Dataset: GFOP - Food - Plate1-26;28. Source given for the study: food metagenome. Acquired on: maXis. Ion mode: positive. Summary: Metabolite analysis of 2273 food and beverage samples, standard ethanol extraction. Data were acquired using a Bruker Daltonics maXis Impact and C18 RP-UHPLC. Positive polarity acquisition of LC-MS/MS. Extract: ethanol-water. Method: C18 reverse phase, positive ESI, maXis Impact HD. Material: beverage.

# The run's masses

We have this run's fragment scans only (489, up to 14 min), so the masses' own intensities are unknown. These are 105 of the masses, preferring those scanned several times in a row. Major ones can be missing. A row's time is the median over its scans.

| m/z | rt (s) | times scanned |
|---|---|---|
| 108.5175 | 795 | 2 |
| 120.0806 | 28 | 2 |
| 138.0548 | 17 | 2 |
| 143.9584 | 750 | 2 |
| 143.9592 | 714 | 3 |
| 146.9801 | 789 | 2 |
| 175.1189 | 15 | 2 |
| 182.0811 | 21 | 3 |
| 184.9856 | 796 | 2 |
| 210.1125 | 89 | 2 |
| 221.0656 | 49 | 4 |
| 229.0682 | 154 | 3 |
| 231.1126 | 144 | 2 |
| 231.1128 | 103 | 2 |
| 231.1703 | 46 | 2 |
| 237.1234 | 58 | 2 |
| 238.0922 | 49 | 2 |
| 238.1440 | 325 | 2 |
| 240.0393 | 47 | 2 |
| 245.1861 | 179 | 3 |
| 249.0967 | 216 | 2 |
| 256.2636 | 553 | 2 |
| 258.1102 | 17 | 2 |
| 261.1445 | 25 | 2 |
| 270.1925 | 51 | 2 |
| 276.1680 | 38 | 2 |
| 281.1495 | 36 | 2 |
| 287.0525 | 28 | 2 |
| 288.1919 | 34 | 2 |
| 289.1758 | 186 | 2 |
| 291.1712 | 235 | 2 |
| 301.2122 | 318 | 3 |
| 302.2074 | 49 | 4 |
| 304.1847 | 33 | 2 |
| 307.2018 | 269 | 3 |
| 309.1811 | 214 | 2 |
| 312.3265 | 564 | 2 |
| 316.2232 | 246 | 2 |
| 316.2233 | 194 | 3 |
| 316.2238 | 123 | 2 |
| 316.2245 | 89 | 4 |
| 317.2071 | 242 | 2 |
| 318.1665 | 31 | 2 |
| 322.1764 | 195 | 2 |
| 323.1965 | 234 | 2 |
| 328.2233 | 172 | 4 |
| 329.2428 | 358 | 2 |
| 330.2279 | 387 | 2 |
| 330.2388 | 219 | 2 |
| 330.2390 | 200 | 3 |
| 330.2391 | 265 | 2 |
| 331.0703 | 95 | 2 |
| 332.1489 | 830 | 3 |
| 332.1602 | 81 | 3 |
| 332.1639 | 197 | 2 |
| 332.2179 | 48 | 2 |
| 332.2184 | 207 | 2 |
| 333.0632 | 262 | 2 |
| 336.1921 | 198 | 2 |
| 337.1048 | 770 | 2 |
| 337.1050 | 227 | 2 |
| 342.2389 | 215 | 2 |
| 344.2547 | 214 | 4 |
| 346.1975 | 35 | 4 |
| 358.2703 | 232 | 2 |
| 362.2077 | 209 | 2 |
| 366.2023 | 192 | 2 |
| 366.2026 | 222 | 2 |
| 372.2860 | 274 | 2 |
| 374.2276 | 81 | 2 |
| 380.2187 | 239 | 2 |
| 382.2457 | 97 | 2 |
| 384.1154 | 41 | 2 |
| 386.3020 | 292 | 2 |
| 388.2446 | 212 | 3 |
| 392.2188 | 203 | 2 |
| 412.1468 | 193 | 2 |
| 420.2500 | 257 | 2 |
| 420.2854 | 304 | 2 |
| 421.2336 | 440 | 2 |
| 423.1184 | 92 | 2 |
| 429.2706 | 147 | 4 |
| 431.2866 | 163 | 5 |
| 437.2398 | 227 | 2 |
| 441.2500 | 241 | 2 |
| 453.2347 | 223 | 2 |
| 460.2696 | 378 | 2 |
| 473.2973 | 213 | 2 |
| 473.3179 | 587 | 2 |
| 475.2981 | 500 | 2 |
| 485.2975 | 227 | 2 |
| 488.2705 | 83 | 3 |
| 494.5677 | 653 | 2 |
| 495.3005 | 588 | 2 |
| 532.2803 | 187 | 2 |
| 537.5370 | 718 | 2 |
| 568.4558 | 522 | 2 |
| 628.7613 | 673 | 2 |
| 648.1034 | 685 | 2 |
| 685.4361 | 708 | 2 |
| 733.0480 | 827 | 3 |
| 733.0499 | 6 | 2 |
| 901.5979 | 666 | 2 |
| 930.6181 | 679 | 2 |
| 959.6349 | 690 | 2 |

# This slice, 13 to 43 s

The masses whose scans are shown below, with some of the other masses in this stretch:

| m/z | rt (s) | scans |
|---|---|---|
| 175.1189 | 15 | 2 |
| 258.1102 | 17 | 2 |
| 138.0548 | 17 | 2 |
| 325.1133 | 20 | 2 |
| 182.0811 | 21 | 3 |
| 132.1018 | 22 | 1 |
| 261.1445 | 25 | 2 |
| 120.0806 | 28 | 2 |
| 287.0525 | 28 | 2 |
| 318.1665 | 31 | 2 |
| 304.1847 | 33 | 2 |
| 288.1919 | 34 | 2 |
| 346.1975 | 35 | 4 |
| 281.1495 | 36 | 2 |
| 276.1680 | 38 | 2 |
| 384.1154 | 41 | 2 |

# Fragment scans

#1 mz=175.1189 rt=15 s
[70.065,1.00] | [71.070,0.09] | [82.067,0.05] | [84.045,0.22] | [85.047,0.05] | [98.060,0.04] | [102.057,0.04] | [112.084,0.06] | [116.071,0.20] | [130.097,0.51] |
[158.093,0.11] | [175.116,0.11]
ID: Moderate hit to Arginine, N=C(N)NCCCC(N)C(=O)O; C6H14N4O2 as [M+H]+. The formula is firmer than the structure. Class: Organic acids and derivatives > Carboxylic acids and derivatives.
Annotated peaks:
70.065 C4H8N+
116.071 C5H10NO2+ (loss of CH5N3)
130.097 C5H12N3O+ (loss of CH3NO)
158.093 C6H12N3O2+ (loss of NH3)

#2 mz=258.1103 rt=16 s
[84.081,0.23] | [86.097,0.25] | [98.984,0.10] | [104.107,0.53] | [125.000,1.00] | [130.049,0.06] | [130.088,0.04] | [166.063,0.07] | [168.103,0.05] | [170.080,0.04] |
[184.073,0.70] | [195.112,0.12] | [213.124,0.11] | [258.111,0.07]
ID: [M+H]+ of C8H20NO6P. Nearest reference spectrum Glycero-3-phosphocholine, C(O)(CO)COP(=O)([O-])OCC[N+](C)(C)C; the fit is partial, so an isomer is as likely.
Annotated peaks:
86.097 C5H12N+
98.984 H4O4P+
104.107 C5H14NO+
125.000 C2H6O4P+
166.063 C5H13NO3P+ (loss of C3H8O3)
184.073 C5H15NO4P+ (loss of C3H6O2)
258.111 precursor

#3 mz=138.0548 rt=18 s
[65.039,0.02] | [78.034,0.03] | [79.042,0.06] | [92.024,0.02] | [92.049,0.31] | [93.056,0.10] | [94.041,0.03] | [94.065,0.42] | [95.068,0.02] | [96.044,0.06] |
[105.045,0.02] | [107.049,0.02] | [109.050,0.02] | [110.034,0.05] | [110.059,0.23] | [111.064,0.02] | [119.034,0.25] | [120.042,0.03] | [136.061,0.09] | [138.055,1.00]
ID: Ion formula C7H8NO2+; adduct and structure open. (p = 1.00). Class: Pyridines and derivatives.
Annotated peaks:
65.039 C5H5+ (loss of C2H3NO2)
78.034 C5H4N+ (loss of C2H4O2)
79.042 C5H5N+•
92.049 C6H6N+ (loss of CH2O2)
94.065 C6H8N+ (loss of CO2)
96.044 C5H6NO+ (loss of C2H2O)
110.059 C6H8NO+ (loss of CO)
138.055 precursor

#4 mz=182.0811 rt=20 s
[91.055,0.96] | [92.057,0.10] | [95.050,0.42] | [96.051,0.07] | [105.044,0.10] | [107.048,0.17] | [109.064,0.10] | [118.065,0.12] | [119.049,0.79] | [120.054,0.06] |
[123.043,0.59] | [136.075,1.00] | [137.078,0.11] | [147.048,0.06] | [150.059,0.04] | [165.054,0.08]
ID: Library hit: Tyrosine; C9H11NO3; [M+H]+; C(N)(Cc1ccc(O)cc1)C(=O)O. Isomers are not excluded. (Organic acids and derivatives / Carboxylic acids and derivatives).
Annotated peaks:
91.055 C7H7+ benzyl/tropylium
95.050 C6H7O+ (piece *c1ccc(O)cc1)
107.048 C7H7O+ hydroxybenzyl
109.064 C7H9O+ (piece *Cc1ccc(O)cc1)
118.065 C8H8N+ (loss of CH2O2 + H2O)
119.049 C8H7O+ (loss of CH5NO2)
123.043 C7H7O2+ (loss of C2H5NO)
136.075 C8H10NO+ tyrosine immonium
165.054 C9H9O3+ (loss of NH3)

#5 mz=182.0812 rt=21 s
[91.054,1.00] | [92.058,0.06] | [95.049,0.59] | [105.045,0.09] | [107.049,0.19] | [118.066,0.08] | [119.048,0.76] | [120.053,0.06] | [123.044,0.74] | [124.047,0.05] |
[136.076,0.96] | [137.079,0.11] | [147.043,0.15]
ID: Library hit: Tyrosine; C9H11NO3; [M+H]+; NC(Cc1ccc(O)cc1)C(=O)O.
Annotated peaks:
91.054 C7H7+ benzyl/tropylium
95.049 C6H7O+ (piece *c1ccc(O)cc1)
107.049 C7H7O+ hydroxybenzyl
118.066 C8H8N+ (loss of CH2O2 + H2O)
119.048 C8H7O+ (loss of CH5NO2)
123.044 C7H7O2+ (loss of C2H5NO)
136.076 C8H10NO+ tyrosine immonium

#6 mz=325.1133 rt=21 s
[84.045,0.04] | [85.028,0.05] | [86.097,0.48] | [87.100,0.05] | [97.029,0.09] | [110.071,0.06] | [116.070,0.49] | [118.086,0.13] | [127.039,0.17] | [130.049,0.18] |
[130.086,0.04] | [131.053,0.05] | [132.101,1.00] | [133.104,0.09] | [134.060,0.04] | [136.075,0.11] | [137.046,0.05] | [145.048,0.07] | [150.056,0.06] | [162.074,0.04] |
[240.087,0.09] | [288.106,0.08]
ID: Low-mass fragments fit 136.075 C8H10NO+, 118.086 C5H12NO2+, 116.070 C5H10NO2+, 110.071 C5H8N3+, 97.029 C5H5O2+, 86.097 C5H12N+, 85.028 C4H5O2+. No formula scored well. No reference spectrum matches.

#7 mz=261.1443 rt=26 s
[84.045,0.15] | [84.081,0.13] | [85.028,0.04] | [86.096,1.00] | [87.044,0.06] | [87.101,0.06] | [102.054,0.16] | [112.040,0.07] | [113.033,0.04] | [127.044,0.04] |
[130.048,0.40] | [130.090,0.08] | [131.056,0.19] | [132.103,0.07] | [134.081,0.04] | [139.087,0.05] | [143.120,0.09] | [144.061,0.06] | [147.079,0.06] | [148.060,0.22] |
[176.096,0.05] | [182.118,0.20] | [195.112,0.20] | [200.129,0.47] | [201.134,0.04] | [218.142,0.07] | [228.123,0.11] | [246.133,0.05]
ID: C11H21N2O5+; most likely C11H20N2O5 as [M+H]+. No structure assigned. (p = 0.94).
Annotated peaks:
84.045 C4H6NO+
84.081 C5H10N+
85.028 C4H5O2+
86.096 C5H12N+
87.044 C4H7O2+
112.040 C5H6NO2+
134.081 C5H12NO3+
139.087 C7H11N2O+
148.060 C5H10NO4+
182.118 C10H16NO2+ (loss of CH5NO3)
195.112 C10H15N2O2+
200.129 C10H18NO3+ (loss of CH3NO2)

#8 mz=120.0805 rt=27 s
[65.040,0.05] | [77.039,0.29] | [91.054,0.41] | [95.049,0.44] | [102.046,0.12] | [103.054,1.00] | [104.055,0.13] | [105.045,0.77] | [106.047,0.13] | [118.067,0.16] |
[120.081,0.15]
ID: Ion formula C8H10N+; adduct and structure open. May be an in-source fragment. (p = 0.93).
Annotated peaks:
77.039 C6H5+ (loss of C2H5N)
91.054 C7H7+ (loss of CH3N)
102.046 C8H6+•
103.054 C8H7+ (loss of NH3)
120.081 precursor

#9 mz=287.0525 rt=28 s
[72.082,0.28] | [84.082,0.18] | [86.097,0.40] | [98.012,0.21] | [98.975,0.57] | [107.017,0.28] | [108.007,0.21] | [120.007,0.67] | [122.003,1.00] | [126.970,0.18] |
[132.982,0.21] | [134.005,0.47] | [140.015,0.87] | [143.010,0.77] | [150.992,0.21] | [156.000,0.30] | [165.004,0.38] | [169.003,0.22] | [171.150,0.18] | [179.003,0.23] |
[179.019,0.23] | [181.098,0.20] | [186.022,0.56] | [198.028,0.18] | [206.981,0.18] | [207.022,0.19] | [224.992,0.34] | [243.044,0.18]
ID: No formula scored well. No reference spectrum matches.

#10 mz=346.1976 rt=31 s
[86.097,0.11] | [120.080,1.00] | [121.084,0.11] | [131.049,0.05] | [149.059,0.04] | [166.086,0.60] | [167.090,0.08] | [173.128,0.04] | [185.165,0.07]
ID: C15H28N3O6+; most likely C15H27N3O6 as [M+H]+. No structure assigned. (p = 0.97).
Annotated peaks:
86.097 C5H12N+
120.080 C8H10N+
131.049 C9H7O+
166.086 C9H12NO2+
173.128 C8H17N2O2+
185.165 C10H21N2O+
Chance of each structure for C15H27N3O6 [M+H]+:
Val-Leu-Asp, CC(C)CC(NC(=O)C(N)C(C)C)C(=O)NC(CC(=O)O)C(=O)O (0.04)
Leu-Val-Asp, CC(C)CC(N)C(=O)NC(C(=O)NC(CC(=O)O)C(=O)O)C(C)C (0.03)
Leu-Asp-Val, CC(C)CC(N)C(=O)NC(CC(=O)O)C(=O)NC(C(=O)O)C(C)C (0.03)
something else (0.90)

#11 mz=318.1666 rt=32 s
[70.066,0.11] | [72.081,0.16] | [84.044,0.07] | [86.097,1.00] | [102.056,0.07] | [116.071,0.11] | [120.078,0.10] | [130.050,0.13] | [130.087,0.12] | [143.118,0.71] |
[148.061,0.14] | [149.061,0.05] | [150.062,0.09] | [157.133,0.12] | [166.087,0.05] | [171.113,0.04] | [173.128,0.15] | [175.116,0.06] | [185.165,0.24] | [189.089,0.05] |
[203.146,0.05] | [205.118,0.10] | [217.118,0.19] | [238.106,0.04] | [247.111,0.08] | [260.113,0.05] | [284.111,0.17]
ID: C13H24N3O6+; most likely C13H23N3O6 as [M+H]+. No structure assigned. (p = 0.93).
Annotated peaks:
72.081 C4H10N+
84.044 C4H6NO+
86.097 C5H12N+
102.056 C4H8NO2+
116.071 C5H10NO2+
130.050 C5H8NO3+
130.087 C6H12NO2+
143.118 C7H15N2O+
148.061 C5H10NO4+
149.061 C9H9O2+
157.133 C8H17N2O+
166.087 C9H12NO2+
171.113 C8H15N2O2+
173.128 C8H17N2O2+
185.165 C10H21N2O+
205.118 C8H17N2O4+
217.118 C9H17N2O4+
260.113 C11H18NO6+ (loss of C2H6N2)

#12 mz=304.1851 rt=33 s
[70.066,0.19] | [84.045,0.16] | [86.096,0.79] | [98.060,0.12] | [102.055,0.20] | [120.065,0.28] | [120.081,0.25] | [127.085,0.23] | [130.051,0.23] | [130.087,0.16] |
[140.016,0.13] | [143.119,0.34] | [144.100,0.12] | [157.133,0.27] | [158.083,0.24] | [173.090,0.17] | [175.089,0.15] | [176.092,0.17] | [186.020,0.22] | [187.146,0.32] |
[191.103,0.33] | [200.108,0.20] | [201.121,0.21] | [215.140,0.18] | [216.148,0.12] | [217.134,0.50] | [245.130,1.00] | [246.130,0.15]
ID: Low-mass fragments fit 120.081 C8H10N+, 120.065 C4H10NO3+, 102.055 C4H8NO2+, 98.060 C5H8NO+, 86.096 C5H12N+, 84.045 C4H6NO+. No formula scored well. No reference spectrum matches.

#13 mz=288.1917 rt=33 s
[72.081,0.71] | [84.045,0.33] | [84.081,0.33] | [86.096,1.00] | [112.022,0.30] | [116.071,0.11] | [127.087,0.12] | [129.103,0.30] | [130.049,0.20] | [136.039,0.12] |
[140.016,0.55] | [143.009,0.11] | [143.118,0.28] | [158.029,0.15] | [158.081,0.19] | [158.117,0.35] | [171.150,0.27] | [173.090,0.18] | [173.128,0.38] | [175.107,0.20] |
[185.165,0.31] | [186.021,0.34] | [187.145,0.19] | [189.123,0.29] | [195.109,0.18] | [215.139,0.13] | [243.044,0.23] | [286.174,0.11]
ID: Low-mass fragments fit 173.128 C8H17N2O2+, 158.081 C7H12NO3+, 143.118 C7H15N2O+, 116.071 C5H10NO2+, 86.096 C5H12N+, 84.081 C5H10N+, 84.045 C4H6NO+. No formula scored well. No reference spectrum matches.

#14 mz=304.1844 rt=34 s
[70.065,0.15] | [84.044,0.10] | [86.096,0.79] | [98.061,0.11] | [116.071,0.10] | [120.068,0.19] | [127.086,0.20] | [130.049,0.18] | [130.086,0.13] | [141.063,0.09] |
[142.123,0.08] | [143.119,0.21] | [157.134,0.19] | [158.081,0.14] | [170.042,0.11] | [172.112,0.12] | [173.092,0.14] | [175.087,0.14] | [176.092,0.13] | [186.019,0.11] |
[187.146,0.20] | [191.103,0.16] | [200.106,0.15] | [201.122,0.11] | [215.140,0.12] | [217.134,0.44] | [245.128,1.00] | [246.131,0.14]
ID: Low-mass fragments fit 172.112 C12H14N+, 86.096 C5H12N+, 84.044 C4H6NO+, 70.065 C4H8N+. No formula scored well. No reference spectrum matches.

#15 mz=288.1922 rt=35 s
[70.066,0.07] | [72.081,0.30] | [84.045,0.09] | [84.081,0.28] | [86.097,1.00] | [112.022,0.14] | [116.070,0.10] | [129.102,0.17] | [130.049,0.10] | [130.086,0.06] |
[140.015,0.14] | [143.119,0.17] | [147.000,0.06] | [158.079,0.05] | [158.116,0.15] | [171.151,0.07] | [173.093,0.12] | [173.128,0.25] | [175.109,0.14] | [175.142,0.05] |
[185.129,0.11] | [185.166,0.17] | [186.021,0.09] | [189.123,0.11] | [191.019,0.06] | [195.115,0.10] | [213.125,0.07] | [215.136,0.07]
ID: Tentative composition C13H26N3O4+. (p = 0.53).
Annotated peaks:
70.066 C4H8N+
72.081 C4H10N+
84.045 C4H6NO+
84.081 C5H10N+
86.097 C5H12N+
116.070 C5H10NO2+
129.102 C6H13N2O+
130.049 C5H8NO3+
130.086 C6H12NO2+
143.119 C7H15N2O+
173.093 C7H13N2O3+
173.128 C8H17N2O2+
185.129 C9H17N2O2+
189.123 C8H17N2O3+ (loss of C5H9NO)
Chance of each structure for C13H25N3O4 [M+H]+:
Gly-Ile-Val, CCC(C)C(NC(=O)CN)C(=O)NC(C(=O)O)C(C)C (0.07)
Val-Gly-Ile, CCC(C)C(NC(=O)CNC(=O)C(N)C(C)C)C(=O)O (0.06)
Leu-Gly-Val, CC(C)CC(N)C(=O)NCC(=O)NC(C(=O)O)C(C)C (0.05)
Ile-Val-Gly, CCC(C)C(N)C(=O)NC(C(=O)NCC(=O)O)C(C)C (0.03)
something else (0.79)

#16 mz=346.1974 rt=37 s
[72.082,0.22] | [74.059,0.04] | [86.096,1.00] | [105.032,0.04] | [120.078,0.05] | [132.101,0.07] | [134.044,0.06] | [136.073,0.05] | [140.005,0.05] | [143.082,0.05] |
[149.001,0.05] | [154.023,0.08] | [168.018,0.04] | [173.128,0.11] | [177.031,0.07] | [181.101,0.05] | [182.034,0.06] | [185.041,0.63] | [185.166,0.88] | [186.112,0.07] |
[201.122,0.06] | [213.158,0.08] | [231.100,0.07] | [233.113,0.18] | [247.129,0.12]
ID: C15H28N3O6+; most likely C15H27N3O6 as [M+H]+. No structure assigned. (p = 0.95). Class: Polypeptides.
Annotated peaks:
74.059 C3H8NO+
86.096 C5H12N+
134.044 C4H8NO4+
143.082 C6H11N2O2+
173.128 C8H17N2O2+
181.101 C14H13+
185.166 C10H21N2O+
186.112 C9H16NO3+
233.113 C9H17N2O5+
247.129 C10H19N2O5+ (loss of C5H9NO)

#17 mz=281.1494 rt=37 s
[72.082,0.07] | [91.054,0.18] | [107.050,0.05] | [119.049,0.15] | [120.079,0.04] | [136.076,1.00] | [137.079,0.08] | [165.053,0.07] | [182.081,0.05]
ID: C14H21N2O4+; most likely C14H20N2O4 as [M+H]+. No structure assigned. (p = 0.99). Class: Carboxylic acids and derivatives.
Annotated peaks:
91.054 C7H7+
107.050 C7H7O+
119.049 C8H7O+
136.076 C8H10NO+
182.081 C9H12NO3+ (loss of C5H9NO)
Chance of each structure for C14H20N2O4 [M+H]+:
CCCC(N)C(=O)NC(Cc1ccc(O)cc1)C(=O)O (0.11)
Tyrosyl-Valine, CC(C)C(NC(=O)C(N)Cc1ccc(O)cc1)C(=O)O (0.05)
CCC(CN)C(=O)NC(Cc1ccc(O)cc1)C(=O)O (0.03)
something else (0.81)

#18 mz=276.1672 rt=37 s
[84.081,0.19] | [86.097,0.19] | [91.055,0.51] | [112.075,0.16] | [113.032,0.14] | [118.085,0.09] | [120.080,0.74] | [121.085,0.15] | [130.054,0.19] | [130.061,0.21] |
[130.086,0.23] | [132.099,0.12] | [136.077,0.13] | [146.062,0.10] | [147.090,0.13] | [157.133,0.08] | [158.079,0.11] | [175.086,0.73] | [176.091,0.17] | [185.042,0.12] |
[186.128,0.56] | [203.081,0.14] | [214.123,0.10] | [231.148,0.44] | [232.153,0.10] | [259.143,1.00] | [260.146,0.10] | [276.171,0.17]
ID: Low-mass fragments fit 112.075 C6H10NO+, 84.081 C5H10N+. No formula scored well. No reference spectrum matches.

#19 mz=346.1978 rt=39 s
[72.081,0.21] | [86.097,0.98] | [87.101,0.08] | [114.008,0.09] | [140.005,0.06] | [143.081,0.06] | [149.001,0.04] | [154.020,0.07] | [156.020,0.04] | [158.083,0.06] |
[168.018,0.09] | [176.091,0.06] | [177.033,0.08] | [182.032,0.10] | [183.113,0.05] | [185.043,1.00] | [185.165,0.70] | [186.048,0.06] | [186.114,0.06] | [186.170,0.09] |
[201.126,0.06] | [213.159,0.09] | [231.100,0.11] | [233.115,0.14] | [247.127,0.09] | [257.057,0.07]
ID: C15H28N3O6+; most likely C15H27N3O6 as [M+H]+. No structure assigned. (p = 0.96). Class: Polypeptides.
Annotated peaks:
72.081 C4H10N+
86.097 C5H12N+
143.081 C6H11N2O2+
176.091 C7H14NO4+
183.113 C9H15N2O2+
185.043 C6H7N3O4+•
185.165 C10H21N2O+
213.159 C11H21N2O2+
231.100 C12H13N3O2+•
233.115 C12H15N3O2+•

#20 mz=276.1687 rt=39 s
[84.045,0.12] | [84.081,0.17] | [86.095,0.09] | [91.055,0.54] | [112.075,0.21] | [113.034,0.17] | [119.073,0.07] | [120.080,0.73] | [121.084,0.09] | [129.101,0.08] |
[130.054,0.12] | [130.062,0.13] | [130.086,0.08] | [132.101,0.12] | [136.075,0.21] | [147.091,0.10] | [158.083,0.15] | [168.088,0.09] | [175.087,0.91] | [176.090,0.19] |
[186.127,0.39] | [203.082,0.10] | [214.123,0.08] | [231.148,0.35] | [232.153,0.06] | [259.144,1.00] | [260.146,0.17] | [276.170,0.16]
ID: Mass differences fit CH3NO to 231.148. Low-mass fragments fit 147.091 C9H11N2+, 130.086 C6H12NO2+, 120.080 C8H10N+, 113.034 C4H5N2O2+, 112.075 C6H10NO+, 91.055 C7H7+, 84.081 C5H10N+, 84.045 C4H6NO+. No formula scored well. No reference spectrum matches.

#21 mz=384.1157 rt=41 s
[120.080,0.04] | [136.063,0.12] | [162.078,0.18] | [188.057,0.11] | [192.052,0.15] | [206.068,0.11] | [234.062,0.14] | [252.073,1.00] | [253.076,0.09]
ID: Neutral formula C14H17N5O8 ([M+H]+); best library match S-N6-succinyladenosine, SMILES O=C(O)CC(Nc1ncnc2c1ncn2C1OC(CO)C(O)C1O)C(=O)O. Stereochemistry is not determined. Class: Nucleosides, nucleotides, and analogues > Purine nucleosides.
Annotated peaks:
136.063 C7H8N2O+•
162.078 C7H8N5+
188.057 C8H6N5O+
192.052 C7H6N5O2+
206.068 C8H8N5O2+
234.062 C9H8N5O3+
252.073 C9H10N5O4+ (piece *n1cnc2c(NC(CC(=O)O)C(=O)O)ncnc21)

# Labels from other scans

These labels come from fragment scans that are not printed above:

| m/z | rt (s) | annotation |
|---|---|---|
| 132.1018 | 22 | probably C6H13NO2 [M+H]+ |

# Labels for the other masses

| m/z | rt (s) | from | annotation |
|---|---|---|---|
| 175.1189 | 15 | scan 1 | tentatively Arginine or an isomer, C6H14N4O2 [M+H]+ |
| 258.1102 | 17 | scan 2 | tentatively Glycero-3-phosphocholine or an isomer, C8H20NO6P [M+H]+ |
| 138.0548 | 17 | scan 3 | C7H8NO2+ |
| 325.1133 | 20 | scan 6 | unknown |
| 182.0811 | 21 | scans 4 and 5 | putatively Tyrosine, C9H11NO3 [M+H]+ |
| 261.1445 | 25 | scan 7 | probably C11H20N2O5 [M+H]+ |
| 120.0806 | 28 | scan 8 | probably C8H10N+ |
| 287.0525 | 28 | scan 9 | unknown |
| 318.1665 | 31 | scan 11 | probably C13H23N3O6 [M+H]+ |
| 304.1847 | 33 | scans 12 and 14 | unknown |
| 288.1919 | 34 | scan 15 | tentatively C13H26N3O4+ |
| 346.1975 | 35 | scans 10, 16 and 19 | probably C15H27N3O6 [M+H]+ |
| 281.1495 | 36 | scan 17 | probably C14H20N2O4 [M+H]+ |
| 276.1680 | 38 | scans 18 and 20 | unknown |
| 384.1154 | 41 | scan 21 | putatively S-N6-succinyladenosine, C14H17N5O8 [M+H]+ |